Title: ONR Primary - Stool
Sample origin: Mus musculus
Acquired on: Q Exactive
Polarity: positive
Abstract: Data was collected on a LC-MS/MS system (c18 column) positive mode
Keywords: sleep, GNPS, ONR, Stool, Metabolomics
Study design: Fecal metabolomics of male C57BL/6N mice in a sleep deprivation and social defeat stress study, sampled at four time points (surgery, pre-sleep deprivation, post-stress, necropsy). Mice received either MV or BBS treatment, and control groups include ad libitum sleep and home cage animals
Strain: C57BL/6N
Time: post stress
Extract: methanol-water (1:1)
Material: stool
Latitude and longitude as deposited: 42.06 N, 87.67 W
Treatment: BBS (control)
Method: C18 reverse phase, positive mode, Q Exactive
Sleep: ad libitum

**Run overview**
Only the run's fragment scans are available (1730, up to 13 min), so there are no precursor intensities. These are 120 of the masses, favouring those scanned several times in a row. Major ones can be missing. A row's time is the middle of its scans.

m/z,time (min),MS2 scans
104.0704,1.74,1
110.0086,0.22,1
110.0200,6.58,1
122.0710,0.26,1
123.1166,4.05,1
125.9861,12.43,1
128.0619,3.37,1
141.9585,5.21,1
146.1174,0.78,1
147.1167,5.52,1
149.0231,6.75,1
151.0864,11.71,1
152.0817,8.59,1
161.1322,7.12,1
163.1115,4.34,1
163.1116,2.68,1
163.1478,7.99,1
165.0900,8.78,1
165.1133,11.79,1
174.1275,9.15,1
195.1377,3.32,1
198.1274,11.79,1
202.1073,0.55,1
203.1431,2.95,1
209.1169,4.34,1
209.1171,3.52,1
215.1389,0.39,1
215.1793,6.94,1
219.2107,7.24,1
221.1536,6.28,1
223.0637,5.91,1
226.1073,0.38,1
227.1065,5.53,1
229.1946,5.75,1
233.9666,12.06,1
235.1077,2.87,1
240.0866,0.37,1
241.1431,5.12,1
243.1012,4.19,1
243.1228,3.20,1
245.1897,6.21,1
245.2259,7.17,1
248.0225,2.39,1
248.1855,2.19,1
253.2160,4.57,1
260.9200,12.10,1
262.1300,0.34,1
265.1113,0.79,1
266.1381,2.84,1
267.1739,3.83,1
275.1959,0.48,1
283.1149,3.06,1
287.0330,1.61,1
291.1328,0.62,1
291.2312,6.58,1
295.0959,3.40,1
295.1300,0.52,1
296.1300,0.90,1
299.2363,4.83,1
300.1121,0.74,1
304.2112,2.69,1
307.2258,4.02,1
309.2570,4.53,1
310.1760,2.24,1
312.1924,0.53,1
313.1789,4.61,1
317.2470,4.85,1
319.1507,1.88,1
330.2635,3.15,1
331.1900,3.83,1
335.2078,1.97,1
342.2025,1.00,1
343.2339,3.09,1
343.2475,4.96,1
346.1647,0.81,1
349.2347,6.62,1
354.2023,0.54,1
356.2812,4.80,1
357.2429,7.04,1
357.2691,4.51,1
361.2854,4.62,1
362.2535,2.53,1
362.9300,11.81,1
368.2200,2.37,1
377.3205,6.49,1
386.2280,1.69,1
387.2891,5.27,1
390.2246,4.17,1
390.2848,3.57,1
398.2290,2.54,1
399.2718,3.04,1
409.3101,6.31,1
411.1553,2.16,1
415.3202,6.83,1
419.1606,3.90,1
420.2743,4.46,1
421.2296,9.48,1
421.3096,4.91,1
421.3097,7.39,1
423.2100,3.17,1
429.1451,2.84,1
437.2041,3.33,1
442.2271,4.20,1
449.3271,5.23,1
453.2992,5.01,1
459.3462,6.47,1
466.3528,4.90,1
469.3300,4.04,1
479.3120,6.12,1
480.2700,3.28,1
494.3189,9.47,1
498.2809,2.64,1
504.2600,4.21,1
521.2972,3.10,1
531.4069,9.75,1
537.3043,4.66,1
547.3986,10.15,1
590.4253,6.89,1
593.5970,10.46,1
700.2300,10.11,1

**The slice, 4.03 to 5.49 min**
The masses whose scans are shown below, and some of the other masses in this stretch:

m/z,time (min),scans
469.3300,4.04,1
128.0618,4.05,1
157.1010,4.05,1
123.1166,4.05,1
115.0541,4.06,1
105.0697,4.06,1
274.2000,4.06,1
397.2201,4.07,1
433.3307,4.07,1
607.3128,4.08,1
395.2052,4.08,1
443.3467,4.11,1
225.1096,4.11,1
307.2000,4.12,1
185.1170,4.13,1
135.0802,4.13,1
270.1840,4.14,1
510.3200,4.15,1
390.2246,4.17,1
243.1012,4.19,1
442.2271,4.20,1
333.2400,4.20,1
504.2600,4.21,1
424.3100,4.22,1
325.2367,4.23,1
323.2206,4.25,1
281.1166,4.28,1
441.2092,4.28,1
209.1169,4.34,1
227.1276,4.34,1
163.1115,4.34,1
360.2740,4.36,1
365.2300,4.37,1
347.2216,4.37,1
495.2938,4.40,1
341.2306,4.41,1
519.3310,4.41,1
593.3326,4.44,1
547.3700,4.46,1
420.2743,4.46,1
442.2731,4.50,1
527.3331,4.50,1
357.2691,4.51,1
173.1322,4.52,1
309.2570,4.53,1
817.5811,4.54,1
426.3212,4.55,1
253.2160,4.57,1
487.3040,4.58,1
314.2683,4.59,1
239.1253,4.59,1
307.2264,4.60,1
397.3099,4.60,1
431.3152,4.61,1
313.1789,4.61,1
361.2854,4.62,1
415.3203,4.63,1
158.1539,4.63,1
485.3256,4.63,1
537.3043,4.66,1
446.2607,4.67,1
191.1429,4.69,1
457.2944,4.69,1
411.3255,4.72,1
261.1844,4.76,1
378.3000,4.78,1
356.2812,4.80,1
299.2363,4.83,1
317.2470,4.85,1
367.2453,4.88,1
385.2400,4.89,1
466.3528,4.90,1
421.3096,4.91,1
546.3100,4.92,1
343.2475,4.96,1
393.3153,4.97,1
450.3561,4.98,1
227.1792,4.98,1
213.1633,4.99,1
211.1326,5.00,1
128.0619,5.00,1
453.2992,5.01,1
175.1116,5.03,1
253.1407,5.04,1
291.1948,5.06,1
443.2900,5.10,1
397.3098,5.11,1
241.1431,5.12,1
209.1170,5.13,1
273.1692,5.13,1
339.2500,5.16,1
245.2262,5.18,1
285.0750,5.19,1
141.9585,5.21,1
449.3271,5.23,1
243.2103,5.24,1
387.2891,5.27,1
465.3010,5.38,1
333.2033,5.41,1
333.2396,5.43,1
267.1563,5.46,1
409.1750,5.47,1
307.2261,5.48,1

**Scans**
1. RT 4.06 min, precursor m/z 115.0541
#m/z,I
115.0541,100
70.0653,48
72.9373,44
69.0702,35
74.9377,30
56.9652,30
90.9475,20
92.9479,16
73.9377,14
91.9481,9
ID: No formula scored well. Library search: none.

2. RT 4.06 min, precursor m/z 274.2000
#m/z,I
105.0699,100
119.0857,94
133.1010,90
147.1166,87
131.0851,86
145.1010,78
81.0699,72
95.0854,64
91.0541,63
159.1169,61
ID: Tentative composition C14H28NO4+. Confidence 0.78.
Annotated peaks:
159.1169 C12H15+
147.1166 C11H15+
145.1010 C11H13+
133.1010 C10H13+
131.0851 C10H11+
119.0857 C9H11+
105.0699 C8H9+
95.0854 C7H11+ (C7H17NO4 lost)
91.0541 C7H7+
81.0699 C6H9+ (C8H19NO4 lost)

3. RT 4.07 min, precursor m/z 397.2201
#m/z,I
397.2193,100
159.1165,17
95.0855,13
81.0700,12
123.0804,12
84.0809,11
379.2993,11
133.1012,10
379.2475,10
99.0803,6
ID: Small ions: 159.1165 C12H15+, 133.1012 C10H13+, 123.0804 C8H11O+, 99.0803 C6H11O+, 95.0855 C7H11+, 84.0809 C5H10N+, 81.0700 C6H9+. Often a marker: 84.0809 (lysine or pipecolate immonium); isomers are possible. No formula scored well. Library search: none.

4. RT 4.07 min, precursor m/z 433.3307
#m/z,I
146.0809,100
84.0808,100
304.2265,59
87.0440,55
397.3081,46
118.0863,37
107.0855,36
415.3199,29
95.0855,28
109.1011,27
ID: Mass differences fit H2O to 415.3199. Small ions: 146.0809 C6H12NO3+, 118.0863 C5H12NO2+, 109.1011 C8H13+, 107.0855 C8H11+, 95.0855 C7H11+, 87.0440 C4H7O2+, 84.0808 C5H10N+. Often a marker: 84.0808 (lysine or pipecolate immonium); isomers are possible. No formula scored well. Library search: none.

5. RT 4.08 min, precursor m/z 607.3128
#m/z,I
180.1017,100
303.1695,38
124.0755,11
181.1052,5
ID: Tentative composition C33H43N4O7+. Confidence 0.89. Likely class: Tetrapyrroles and derivatives.
Annotated peaks:
303.1695 C17H23N2O3+
180.1017 C10H14NO2+
124.0755 C7H10NO+

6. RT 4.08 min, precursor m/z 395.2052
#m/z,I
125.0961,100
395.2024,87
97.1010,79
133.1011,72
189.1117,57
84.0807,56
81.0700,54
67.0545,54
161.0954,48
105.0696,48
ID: Small ions: 133.1011 C10H13+, 125.0961 C8H13O+, 105.0696 C8H9+, 97.1010 C7H13+, 84.0807 C5H10N+, 81.0700 C6H9+, 67.0545 C5H7+. Often a marker: 84.0807 (lysine or pipecolate immonium); isomers are possible. No formula scored well. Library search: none.

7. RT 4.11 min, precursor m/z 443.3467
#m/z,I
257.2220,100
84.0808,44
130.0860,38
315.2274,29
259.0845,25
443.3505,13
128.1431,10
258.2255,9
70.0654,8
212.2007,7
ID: Likely formula C24H46N2O5 ([M+H]+, ion C24H47N2O5+). This scan alone may not settle the call. Confidence 0.71.
Annotated peaks:
443.3505 C24H47N2O5+ precursor
315.2274 C16H31N2O4+ (C8H16O lost)
257.2220 C14H29N2O2+ (C10H18O3 lost)
212.2007 C13H26NO+
130.0860 C6H12NO2+
128.1431 C8H18N+
84.0808 C5H10N+
70.0654 C4H8N+

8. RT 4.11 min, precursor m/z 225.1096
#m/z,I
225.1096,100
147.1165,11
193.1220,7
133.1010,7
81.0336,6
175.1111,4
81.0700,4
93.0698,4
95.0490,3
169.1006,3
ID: Small ions: 81.0700 C6H9+. No formula scored well. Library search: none.

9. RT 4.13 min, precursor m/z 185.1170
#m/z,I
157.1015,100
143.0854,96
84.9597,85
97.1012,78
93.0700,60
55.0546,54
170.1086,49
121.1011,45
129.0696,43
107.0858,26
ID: The ion is C10H17O3+. This scan alone may not settle the call.

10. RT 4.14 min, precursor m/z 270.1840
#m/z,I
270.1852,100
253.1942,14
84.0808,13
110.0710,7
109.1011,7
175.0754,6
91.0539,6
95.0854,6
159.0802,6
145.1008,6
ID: Tentative composition C18H24NO+. This scan alone may not settle the call. Confidence 0.75.
Annotated peaks:
270.1852 C18H24NO+ precursor
159.0802 C11H11O+ (C7H13N lost)
145.1008 C11H13+ (C7H11NO lost)
109.1011 C8H13+ (C10H11NO lost)
95.0854 C7H11+ (C11H13NO lost)
91.0539 C7H7+ (C11H17NO lost)
84.0808 C5H10N+ (C13H14O lost)

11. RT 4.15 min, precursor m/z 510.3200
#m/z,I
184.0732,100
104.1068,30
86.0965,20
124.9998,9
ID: Tentatively the lipid LPC 16:1;O (C24H48NO8P, [M+H]+). Confidence 0.93.
Annotated peaks:
184.0732 C5H15NO4P+
124.9998 C2H6O4P+
104.1068 C5H14NO+
86.0965 C5H12N+

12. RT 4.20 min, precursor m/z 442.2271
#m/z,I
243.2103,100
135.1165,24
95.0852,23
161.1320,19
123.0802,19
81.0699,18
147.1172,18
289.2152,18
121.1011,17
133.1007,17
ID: Formula candidates: C18H36NO11+, score 0.71. Assuming C18H36NO11+: fragment formulas: 161.1320 C12H17+, 147.1172 C11H15+, 135.1165 C10H15+, 133.1007 C10H13+, 123.0802 C8H11O+, 121.1011 C9H13+, 95.0852 C7H11+, 81.0699 C6H9+. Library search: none.

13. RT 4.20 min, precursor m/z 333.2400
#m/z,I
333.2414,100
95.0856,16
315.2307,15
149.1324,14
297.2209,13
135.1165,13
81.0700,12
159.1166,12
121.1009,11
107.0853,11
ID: Mass differences fit H2O to 315.2307. Small ions: 149.1324 C11H17+, 135.1165 C10H15+, 121.1009 C9H13+, 107.0853 C8H11+, 95.0856 C7H11+, 81.0700 C6H9+. No formula scored well. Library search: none.

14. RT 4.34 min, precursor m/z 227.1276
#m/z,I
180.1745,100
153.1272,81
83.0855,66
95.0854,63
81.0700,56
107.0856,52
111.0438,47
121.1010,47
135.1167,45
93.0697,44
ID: Likely formula C12H18O4 ([M+H]+, ion C12H19O4+). Confidence 0.92.
Annotated peaks:
153.1272 C10H17O+ (C2H2O3 lost)
135.1167 C10H15+ (C2H4O4 lost)
121.1010 C9H13+ (C3H6O4 lost)
111.0438 C6H7O2+ (C6H12O2 lost)
107.0856 C8H11+ (C4H8O4 lost)
95.0854 C7H11+ (C5H8O4 lost)
93.0697 C7H9+ (C5H10O4 lost)
83.0855 C6H11+ (C6H8O4 lost)
81.0700 C6H9+ (C6H10O4 lost)

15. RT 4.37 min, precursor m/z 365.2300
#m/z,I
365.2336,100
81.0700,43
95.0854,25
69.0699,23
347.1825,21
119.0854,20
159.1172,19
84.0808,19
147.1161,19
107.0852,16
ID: Small ions: 159.1172 C12H15+, 147.1161 C11H15+, 119.0854 C9H11+, 107.0852 C8H11+, 95.0854 C7H11+, 84.0808 C5H10N+, 81.0700 C6H9+, 69.0699 C5H9+. Often a marker: 84.0808 (lysine or pipecolate immonium); isomers are possible. No formula scored well. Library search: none.

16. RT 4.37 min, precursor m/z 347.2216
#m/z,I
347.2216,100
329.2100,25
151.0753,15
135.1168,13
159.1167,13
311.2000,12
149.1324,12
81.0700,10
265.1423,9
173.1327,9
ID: The ion is C21H31O4+. Confidence 0.99.
Annotated peaks:
347.2216 C21H31O4+ precursor
329.2100 C21H29O3+ (H2O lost)
311.2000 C21H27O2+ (2 H2O lost)
265.1423 C15H21O4+ (C6H10 lost)
173.1327 C13H17+ (C8H14O4 lost)
159.1167 C12H15+ (C9H16O4 lost)
151.0753 C9H11O2+ (C12H20O2 lost)
149.1324 C11H17+ (C10H14O4 lost)
135.1168 C10H15+
81.0700 C6H9+

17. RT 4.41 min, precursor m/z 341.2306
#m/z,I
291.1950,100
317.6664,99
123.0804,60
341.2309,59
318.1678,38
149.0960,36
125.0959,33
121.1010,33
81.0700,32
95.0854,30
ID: Tentative composition C19H33O5+. This ion alone may not settle the call. Confidence 0.85.
Annotated peaks:
341.2309 C19H33O5+ precursor
291.1950 C18H27O3+
149.0960 C10H13O+ (C9H20O4 lost)
125.0959 C8H13O+
123.0804 C8H11O+
121.1010 C9H13+
95.0854 C7H11+
81.0700 C6H9+

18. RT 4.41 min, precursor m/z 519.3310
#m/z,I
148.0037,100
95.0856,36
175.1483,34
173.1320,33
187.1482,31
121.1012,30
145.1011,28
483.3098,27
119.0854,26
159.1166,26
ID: Mass differences fit 2 H2O to 483.3098. Small ions: 173.1320 C13H17+, 159.1166 C12H15+, 145.1011 C11H13+, 121.1012 C9H13+, 119.0854 C9H11+, 95.0856 C7H11+. No formula scored well. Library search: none.

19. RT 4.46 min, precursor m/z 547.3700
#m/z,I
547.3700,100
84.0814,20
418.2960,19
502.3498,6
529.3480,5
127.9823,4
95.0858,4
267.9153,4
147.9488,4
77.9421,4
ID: Mass differences fit CH3NO to 502.3498. Small ions: 95.0858 C7H11+, 84.0814 C5H10N+. Often a marker: 84.0814 (lysine or pipecolate immonium); isomers are possible. No formula scored well. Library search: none.

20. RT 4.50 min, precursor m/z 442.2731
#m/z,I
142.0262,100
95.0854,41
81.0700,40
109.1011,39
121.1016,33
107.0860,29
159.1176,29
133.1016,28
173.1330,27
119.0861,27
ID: Ion C23H41NO5P+; neutral C23H40NO5P, RDBE 5; structure open.
Annotated peaks:
173.1330 C13H17+
159.1176 C12H15+
142.0262 C2H9NO4P+
133.1016 C10H13+
121.1016 C9H13+
119.0861 C9H11+
109.1011 C8H13+
107.0860 C8H11+
95.0854 C7H11+
81.0700 C6H9+

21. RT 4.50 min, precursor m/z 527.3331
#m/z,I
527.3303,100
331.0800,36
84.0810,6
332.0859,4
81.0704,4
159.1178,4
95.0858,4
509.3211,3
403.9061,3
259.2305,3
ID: Small ions: 95.0858 C7H11+, 84.0810 C5H10N+, 81.0704 C6H9+. Often a marker: 84.0810 (lysine or pipecolate immonium); isomers are possible. No formula scored well. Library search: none.

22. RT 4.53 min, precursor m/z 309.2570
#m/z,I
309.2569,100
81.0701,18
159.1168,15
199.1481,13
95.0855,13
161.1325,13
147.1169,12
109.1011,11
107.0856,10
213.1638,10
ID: The ion is C23H33+. This ion alone may not settle the call. Confidence 0.94.
Annotated peaks:
309.2569 C23H33+ precursor
213.1638 C16H21+ (C7H12 lost)
199.1481 C15H19+ (C8H14 lost)
161.1325 C12H17+ (C11H16 lost)
159.1168 C12H15+ (C11H18 lost)
147.1169 C11H15+ (C12H18 lost)
109.1011 C8H13+
107.0856 C8H11+
95.0855 C7H11+
81.0701 C6H9+

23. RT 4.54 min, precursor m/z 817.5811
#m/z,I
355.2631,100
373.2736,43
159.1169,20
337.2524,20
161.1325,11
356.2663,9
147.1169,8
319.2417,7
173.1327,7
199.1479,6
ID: The ion is C48H81O10+. Confidence 1.00. Likely class: Steroids and steroid derivatives.
Annotated peaks:
373.2736 C24H37O3+
355.2631 C24H35O2+
337.2524 C24H33O+
319.2417 C24H31+
199.1479 C15H19+
173.1327 C13H17+
161.1325 C12H17+
159.1169 C12H15+
147.1169 C11H15+

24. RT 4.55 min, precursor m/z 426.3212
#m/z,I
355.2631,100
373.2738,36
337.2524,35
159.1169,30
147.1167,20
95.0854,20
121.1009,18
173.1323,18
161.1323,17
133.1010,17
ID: Likely Muricholic acid, CC(CCC(=O)O)C1CCC2C3C(O)C(O)C4CC(O)CCC4(C)C3CCC12C (C24H40O5, [M+NH4]+). Confidence 0.73. Likely class: Steroids and steroid derivatives.
Ranked candidates for C24H40O5 [M+NH4]+:
Muricholic acid, CC(CCC(=O)O)C1CCC2C3C(O)C(O)C4CC(O)CCC4(C)C3CCC12C 0.73
CC(CCC(=O)O)C1CCC2C3C(O)CC4CC(O)CCC4(C)C3C(O)CC12C 0.05
other 0.22
Annotated peaks:
373.2738 C24H37O3+ (2 H2O + NH3 lost)
355.2631 C24H35O2+
337.2524 C24H33O+
173.1323 C13H17+
161.1323 C12H17+
159.1169 C12H15+
147.1167 C11H15+
133.1010 C10H13+
121.1009 C9H13+
95.0854 C7H11+

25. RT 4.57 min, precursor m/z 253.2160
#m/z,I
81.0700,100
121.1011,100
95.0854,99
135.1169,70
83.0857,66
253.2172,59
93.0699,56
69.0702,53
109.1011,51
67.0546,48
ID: The ion is C16H29O2+. Confidence 1.00.
Annotated peaks:
253.2172 C16H29O2+ precursor
135.1169 C10H15+ (C6H14O2 lost)
121.1011 C9H13+ (C7H16O2 lost)
109.1011 C8H13+ (C8H16O2 lost)
95.0854 C7H11+ (C9H18O2 lost)
93.0699 C7H9+ (C9H20O2 lost)
83.0857 C6H11+ (C10H18O2 lost)
81.0700 C6H9+ (C10H20O2 lost)
69.0702 C5H9+ (C11H20O2 lost)
67.0546 C5H7+ (C11H22O2 lost)

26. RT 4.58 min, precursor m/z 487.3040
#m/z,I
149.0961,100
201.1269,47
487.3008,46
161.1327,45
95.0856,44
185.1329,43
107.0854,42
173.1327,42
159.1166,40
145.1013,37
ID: The ion is C29H43O6+. Confidence 1.00.
Annotated peaks:
487.3008 C29H43O6+ precursor
201.1269 C14H17O+
185.1329 C14H17+
173.1327 C13H17+
161.1327 C12H17+
159.1166 C12H15+
149.0961 C10H13O+
145.1013 C11H13+
107.0854 C8H11+
95.0856 C7H11+

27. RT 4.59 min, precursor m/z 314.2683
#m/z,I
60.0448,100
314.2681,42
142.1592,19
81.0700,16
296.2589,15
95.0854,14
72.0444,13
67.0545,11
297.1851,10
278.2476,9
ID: The ion is C18H36NO3+. Confidence 1.00.
Ranked candidates for C18H35NO3 [M+H]+:
12-[5-hydroxy-6-(hydroxymethyl)piperidin-2-yl]dodecan-2-one, CC(=O)CCCCCCCCCCC1CCC(O)C(CO)N1 0.14
Prosopinine, CCC(=O)CCCCCCCCCC1CCC(O)C(CO)N1 0.09
12-[5-hydroxy-6-(hydroxymethyl)piperidin-2-yl]dodecan-6-one, CCCCCC(=O)CCCCCCC1CCC(O)C(CO)N1 0.04
other 0.73
Annotated peaks:
314.2681 C18H36NO3+ precursor
296.2589 C18H34NO2+ (H2O lost)
278.2476 C18H32NO+ (2 H2O lost)
142.1592 C9H20N+ (C9H16O3 lost)
95.0854 C7H11+
81.0700 C6H9+
72.0444 C3H6NO+
67.0545 C5H7+
60.0448 C2H6NO+

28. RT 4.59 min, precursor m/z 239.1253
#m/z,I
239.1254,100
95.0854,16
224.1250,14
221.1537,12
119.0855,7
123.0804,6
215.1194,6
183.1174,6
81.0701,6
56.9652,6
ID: Tentative composition C11H20NaO4+. The call may need more than this one scan. Confidence 0.75.
Annotated peaks:
239.1254 C11H20NaO4+ precursor
123.0804 C8H11O+
119.0855 C9H11+
95.0854 C7H11+ (C4H9NaO4 lost)
81.0701 C6H9+ (C5H11NaO4 lost)

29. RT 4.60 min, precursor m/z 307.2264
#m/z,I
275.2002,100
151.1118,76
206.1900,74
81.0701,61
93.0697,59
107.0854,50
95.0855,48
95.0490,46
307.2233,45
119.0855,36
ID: The ion is C19H31O3+. Confidence 1.00.
Annotated peaks:
307.2233 C19H31O3+ precursor
275.2002 C18H27O2+ (CH4O lost)
151.1118 C10H15O+ (C9H16O2 lost)
119.0855 C9H11+ (C10H20O3 lost)
107.0854 C8H11+
95.0855 C7H11+
95.0490 C6H7O+
93.0697 C7H9+
81.0701 C6H9+

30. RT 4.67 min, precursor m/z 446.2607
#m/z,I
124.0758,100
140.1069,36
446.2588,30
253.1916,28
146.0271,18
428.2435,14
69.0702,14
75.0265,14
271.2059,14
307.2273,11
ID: Small ions: 140.1069 C8H14NO+, 124.0758 C7H10NO+, 69.0702 C5H9+. No formula scored well. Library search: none.

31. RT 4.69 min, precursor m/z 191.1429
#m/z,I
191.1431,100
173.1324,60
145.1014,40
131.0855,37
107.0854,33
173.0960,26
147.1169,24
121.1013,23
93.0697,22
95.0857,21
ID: The ion is C13H19O+. Confidence 1.00.
Annotated peaks:
191.1431 C13H19O+ precursor
173.1324 C13H17+ (H2O lost)
147.1169 C11H15+ (C2H4O lost)
145.1014 C11H13+ (C2H6O lost)
131.0855 C10H11+ (C3H8O lost)
121.1013 C9H13+ (C4H6O lost)
107.0854 C8H11+ (C5H8O lost)
95.0857 C7H11+ (C6H8O lost)
93.0697 C7H9+ (C6H10O lost)

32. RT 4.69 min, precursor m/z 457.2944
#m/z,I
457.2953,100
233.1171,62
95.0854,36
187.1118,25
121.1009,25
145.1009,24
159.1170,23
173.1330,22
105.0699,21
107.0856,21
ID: Likely formula C28H40O5 ([M+H]+, ion C28H41O5+). Confidence 0.81.
Annotated peaks:
457.2953 C28H41O5+ precursor
233.1171 C14H17O3+
187.1118 C13H15O+
173.1330 C13H17+
159.1170 C12H15+
145.1009 C11H13+
121.1009 C9H13+
107.0856 C8H11+
105.0699 C8H9+
95.0854 C7H11+

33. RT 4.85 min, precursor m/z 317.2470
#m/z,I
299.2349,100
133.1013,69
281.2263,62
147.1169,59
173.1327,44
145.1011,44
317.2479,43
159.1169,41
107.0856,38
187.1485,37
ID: Likely formula C21H32O2 ([M+H]+, ion C21H33O2+). Confidence 0.84. Likely class: Steroids and steroid derivatives.
Ranked candidates for C21H32O2 [M+H]+:
CC(=O)C1CCC2C3=C(CCC12C)C1(C)CCC(O)CC1CC3 0.29
other 0.71
Annotated peaks:
317.2479 C21H33O2+ precursor
281.2263 C21H29+ (2 H2O lost)
187.1485 C14H19+ (C7H14O2 lost)
173.1327 C13H17+ (C8H16O2 lost)
159.1169 C12H15+ (C9H18O2 lost)
147.1169 C11H15+ (C10H18O2 lost)
145.1011 C11H13+ (C10H20O2 lost)
133.1013 C10H13+ (C11H20O2 lost)
107.0856 C8H11+

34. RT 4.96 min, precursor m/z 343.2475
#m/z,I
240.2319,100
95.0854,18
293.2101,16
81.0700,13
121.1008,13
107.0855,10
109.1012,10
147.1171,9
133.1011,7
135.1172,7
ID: Likely formula C19H34O5 ([M+H]+, ion C19H35O5+).

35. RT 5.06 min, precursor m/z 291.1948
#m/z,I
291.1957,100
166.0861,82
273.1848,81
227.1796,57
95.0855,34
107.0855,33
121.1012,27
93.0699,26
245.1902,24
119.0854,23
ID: Likely formula C18H26O3 ([M+H]+, ion C18H27O3+). Confidence 0.94.
Annotated peaks:
291.1957 C18H27O3+ precursor
273.1848 C18H25O2+ (H2O lost)
245.1902 C17H25O+ (CH2O2 lost)
227.1796 C17H23+ (CH2O2 + H2O lost)
121.1012 C9H13+ (C9H14O3 lost)
119.0854 C9H11+ (C9H16O3 lost)
107.0855 C8H11+ (C10H16O3 lost)
95.0855 C7H11+ (C11H16O3 lost)
93.0699 C7H9+ (C11H18O3 lost)

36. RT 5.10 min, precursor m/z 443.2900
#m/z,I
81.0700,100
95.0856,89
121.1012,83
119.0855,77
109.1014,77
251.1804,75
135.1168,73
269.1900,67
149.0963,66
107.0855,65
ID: Formula candidates: C26H39N2O4+, score 0.77. Top candidate: [M+H]+ of C26H38N2O4. Assuming C26H39N2O4+: peaks explained: 269.1900 C19H25O+, 149.0963 C10H13O+, 135.1168 C10H15+, 121.1012 C9H13+, 119.0855 C9H11+, 109.1014 C8H13+, 107.0855 C8H11+, 95.0856 C7H11+, 81.0700 C6H9+. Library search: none.

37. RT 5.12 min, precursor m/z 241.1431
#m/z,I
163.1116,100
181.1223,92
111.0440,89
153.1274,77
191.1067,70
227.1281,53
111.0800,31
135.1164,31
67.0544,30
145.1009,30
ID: Likely formula C13H20O4 ([M+H]+, ion C13H21O4+). Confidence 0.71.
Ranked candidates for C13H20O4 [M+H]+:
methyl 7-(3-hydroxy-5-oxocyclopenten-1-yl)heptanoate, COC(=O)CCCCCCC1=CC(O)CC1=O 0.09
methyl 7-(2,5-dioxocyclopentyl)heptanoate, COC(=O)CCCCCCC1C(=O)CCC1=O 0.09
methyl 7-(2-methyl-5-oxo-2H-furan-4-yl)heptanoate, COC(=O)CCCCCCC1=CC(C)OC1=O 0.04
methyl 7-(4-hydroxy-5-oxocyclopenten-1-yl)heptanoate, COC(=O)CCCCCCC1=CCC(O)C1=O 0.04
other 0.74
Annotated peaks:
227.1281 C12H19O4+ (CH2 lost)
191.1067 C12H15O2+
181.1223 C11H17O2+ (C2H4O2 lost)
163.1116 C11H15O+ (C2H6O3 lost)
153.1274 C10H17O+ (C3H4O3 lost)
145.1009 C11H13+
135.1164 C10H15+ (C3H6O4 lost)
111.0800 C7H11O+ (C6H10O3 lost)
111.0440 C6H7O2+ (C7H14O2 lost)
67.0544 C5H7+ (C8H14O4 lost)

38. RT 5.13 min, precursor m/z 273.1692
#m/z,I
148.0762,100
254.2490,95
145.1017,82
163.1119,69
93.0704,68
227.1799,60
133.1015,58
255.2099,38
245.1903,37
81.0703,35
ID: Small ions: 145.1017 C11H13+, 133.1015 C10H13+, 93.0704 C7H9+, 81.0703 C6H9+. No formula scored well. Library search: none.

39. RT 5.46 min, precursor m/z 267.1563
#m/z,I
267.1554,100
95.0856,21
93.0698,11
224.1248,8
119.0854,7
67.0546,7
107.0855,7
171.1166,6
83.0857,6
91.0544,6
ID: Tentative composition C13H24NaO4+. This ion alone may not settle the call. Confidence 0.88.
Annotated peaks:
267.1554 C13H24NaO4+ precursor
171.1166 C13H15+
119.0854 C9H11+
107.0855 C8H11+
95.0856 C7H11+ (C6H13NaO4 lost)
93.0698 C7H9+
91.0544 C7H7+
83.0857 C6H11+ (C7H13NaO4 lost)
67.0546 C5H7+

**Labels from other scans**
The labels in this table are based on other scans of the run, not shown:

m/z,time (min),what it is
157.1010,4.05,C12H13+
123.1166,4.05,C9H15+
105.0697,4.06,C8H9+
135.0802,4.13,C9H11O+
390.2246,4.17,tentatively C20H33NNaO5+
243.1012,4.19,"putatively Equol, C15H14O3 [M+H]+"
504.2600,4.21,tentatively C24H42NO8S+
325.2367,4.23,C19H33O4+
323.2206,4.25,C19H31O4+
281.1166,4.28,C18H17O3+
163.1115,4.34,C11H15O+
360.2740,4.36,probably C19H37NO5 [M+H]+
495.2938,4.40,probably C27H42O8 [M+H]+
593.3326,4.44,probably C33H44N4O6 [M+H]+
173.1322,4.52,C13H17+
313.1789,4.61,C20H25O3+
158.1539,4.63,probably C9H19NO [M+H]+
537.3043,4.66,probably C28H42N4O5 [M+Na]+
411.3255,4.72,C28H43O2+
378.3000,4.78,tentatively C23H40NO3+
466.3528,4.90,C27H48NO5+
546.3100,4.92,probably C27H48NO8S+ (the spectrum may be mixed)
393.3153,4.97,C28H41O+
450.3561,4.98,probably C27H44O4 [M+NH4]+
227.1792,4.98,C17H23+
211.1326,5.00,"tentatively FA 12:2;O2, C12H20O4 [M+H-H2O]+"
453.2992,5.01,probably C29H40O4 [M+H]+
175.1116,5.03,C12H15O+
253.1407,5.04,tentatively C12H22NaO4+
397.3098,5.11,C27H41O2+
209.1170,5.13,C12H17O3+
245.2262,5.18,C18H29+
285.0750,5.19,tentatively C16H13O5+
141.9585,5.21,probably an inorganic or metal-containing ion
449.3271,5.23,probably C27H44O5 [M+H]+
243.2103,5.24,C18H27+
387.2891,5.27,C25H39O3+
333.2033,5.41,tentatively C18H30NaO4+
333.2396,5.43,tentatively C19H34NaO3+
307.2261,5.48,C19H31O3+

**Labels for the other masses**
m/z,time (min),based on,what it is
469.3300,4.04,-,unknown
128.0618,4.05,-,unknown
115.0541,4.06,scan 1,unknown
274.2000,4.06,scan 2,tentatively C14H28NO4+
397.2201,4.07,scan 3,unknown
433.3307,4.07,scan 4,unknown
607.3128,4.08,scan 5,tentatively C33H43N4O7+
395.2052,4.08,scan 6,unknown
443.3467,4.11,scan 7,probably C24H46N2O5 [M+H]+
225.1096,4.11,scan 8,unknown
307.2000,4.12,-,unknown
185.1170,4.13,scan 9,probably C10H17O3+
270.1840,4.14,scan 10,tentatively C18H24NO+
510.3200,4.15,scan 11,"tentatively LPC 16:1;O, C24H48NO8P [M+H]+"
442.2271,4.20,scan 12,unknown
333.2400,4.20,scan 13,unknown
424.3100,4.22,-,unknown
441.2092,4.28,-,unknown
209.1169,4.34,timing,probably [M+H-H2O]+ of the molecule that gives 227.1276 (C12H18O4)
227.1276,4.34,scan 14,probably C12H18O4 [M+H]+
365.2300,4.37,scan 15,unknown
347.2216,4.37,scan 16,C21H31O4+
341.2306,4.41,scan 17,tentatively C19H33O5+
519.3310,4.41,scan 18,unknown
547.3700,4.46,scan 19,unknown
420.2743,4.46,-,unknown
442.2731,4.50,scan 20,C23H41NO5P+
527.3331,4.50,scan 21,unknown
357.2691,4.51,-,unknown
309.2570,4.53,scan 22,probably C23H33+
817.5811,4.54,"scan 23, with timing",probably [2M+H]+ of the molecule that gives 426.3212 (likely Muricholic acid)
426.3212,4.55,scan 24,"likely Muricholic acid, C24H40O5 [M+NH4]+"
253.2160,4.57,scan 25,C16H29O2+
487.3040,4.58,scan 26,C29H43O6+
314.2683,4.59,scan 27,C18H36NO3+
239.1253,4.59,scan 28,tentatively C11H20NaO4+
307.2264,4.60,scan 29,C19H31O3+
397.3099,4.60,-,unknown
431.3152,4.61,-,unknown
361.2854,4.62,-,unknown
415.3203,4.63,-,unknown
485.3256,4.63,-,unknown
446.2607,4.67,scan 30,unknown
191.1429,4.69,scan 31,C13H19O+
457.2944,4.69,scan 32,probably C28H40O5 [M+H]+
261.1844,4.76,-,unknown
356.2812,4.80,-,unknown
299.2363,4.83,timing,probably [M+H-H2O]+ of the molecule that gives 317.2470 (C21H32O2)
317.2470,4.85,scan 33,probably C21H32O2 [M+H]+
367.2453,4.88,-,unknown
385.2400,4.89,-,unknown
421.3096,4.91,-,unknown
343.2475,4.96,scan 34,probably C19H34O5 [M+H]+
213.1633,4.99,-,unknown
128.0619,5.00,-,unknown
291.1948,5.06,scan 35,probably C18H26O3 [M+H]+
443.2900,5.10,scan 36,unknown
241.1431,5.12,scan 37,probably C13H20O4 [M+H]+
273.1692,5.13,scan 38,unknown
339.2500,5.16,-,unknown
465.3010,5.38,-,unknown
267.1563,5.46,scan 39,tentatively C13H24NaO4+
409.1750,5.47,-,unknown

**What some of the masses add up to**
- At 4.34 min, 2 masses probably come from one molecule, C12H18O4: 227.1276 [M+H]+ and 209.1169 [M+H-H2O]+.
- At 4.55 min, 2 masses probably come from one molecule, likely Muricholic acid (C24H40O5): 426.3212 [M+NH4]+ and 817.5811 [2M+H]+.
- At 4.85 min, 2 masses probably come from one molecule, C21H32O2: 317.2470 [M+H]+ and 299.2363 [M+H-H2O]+.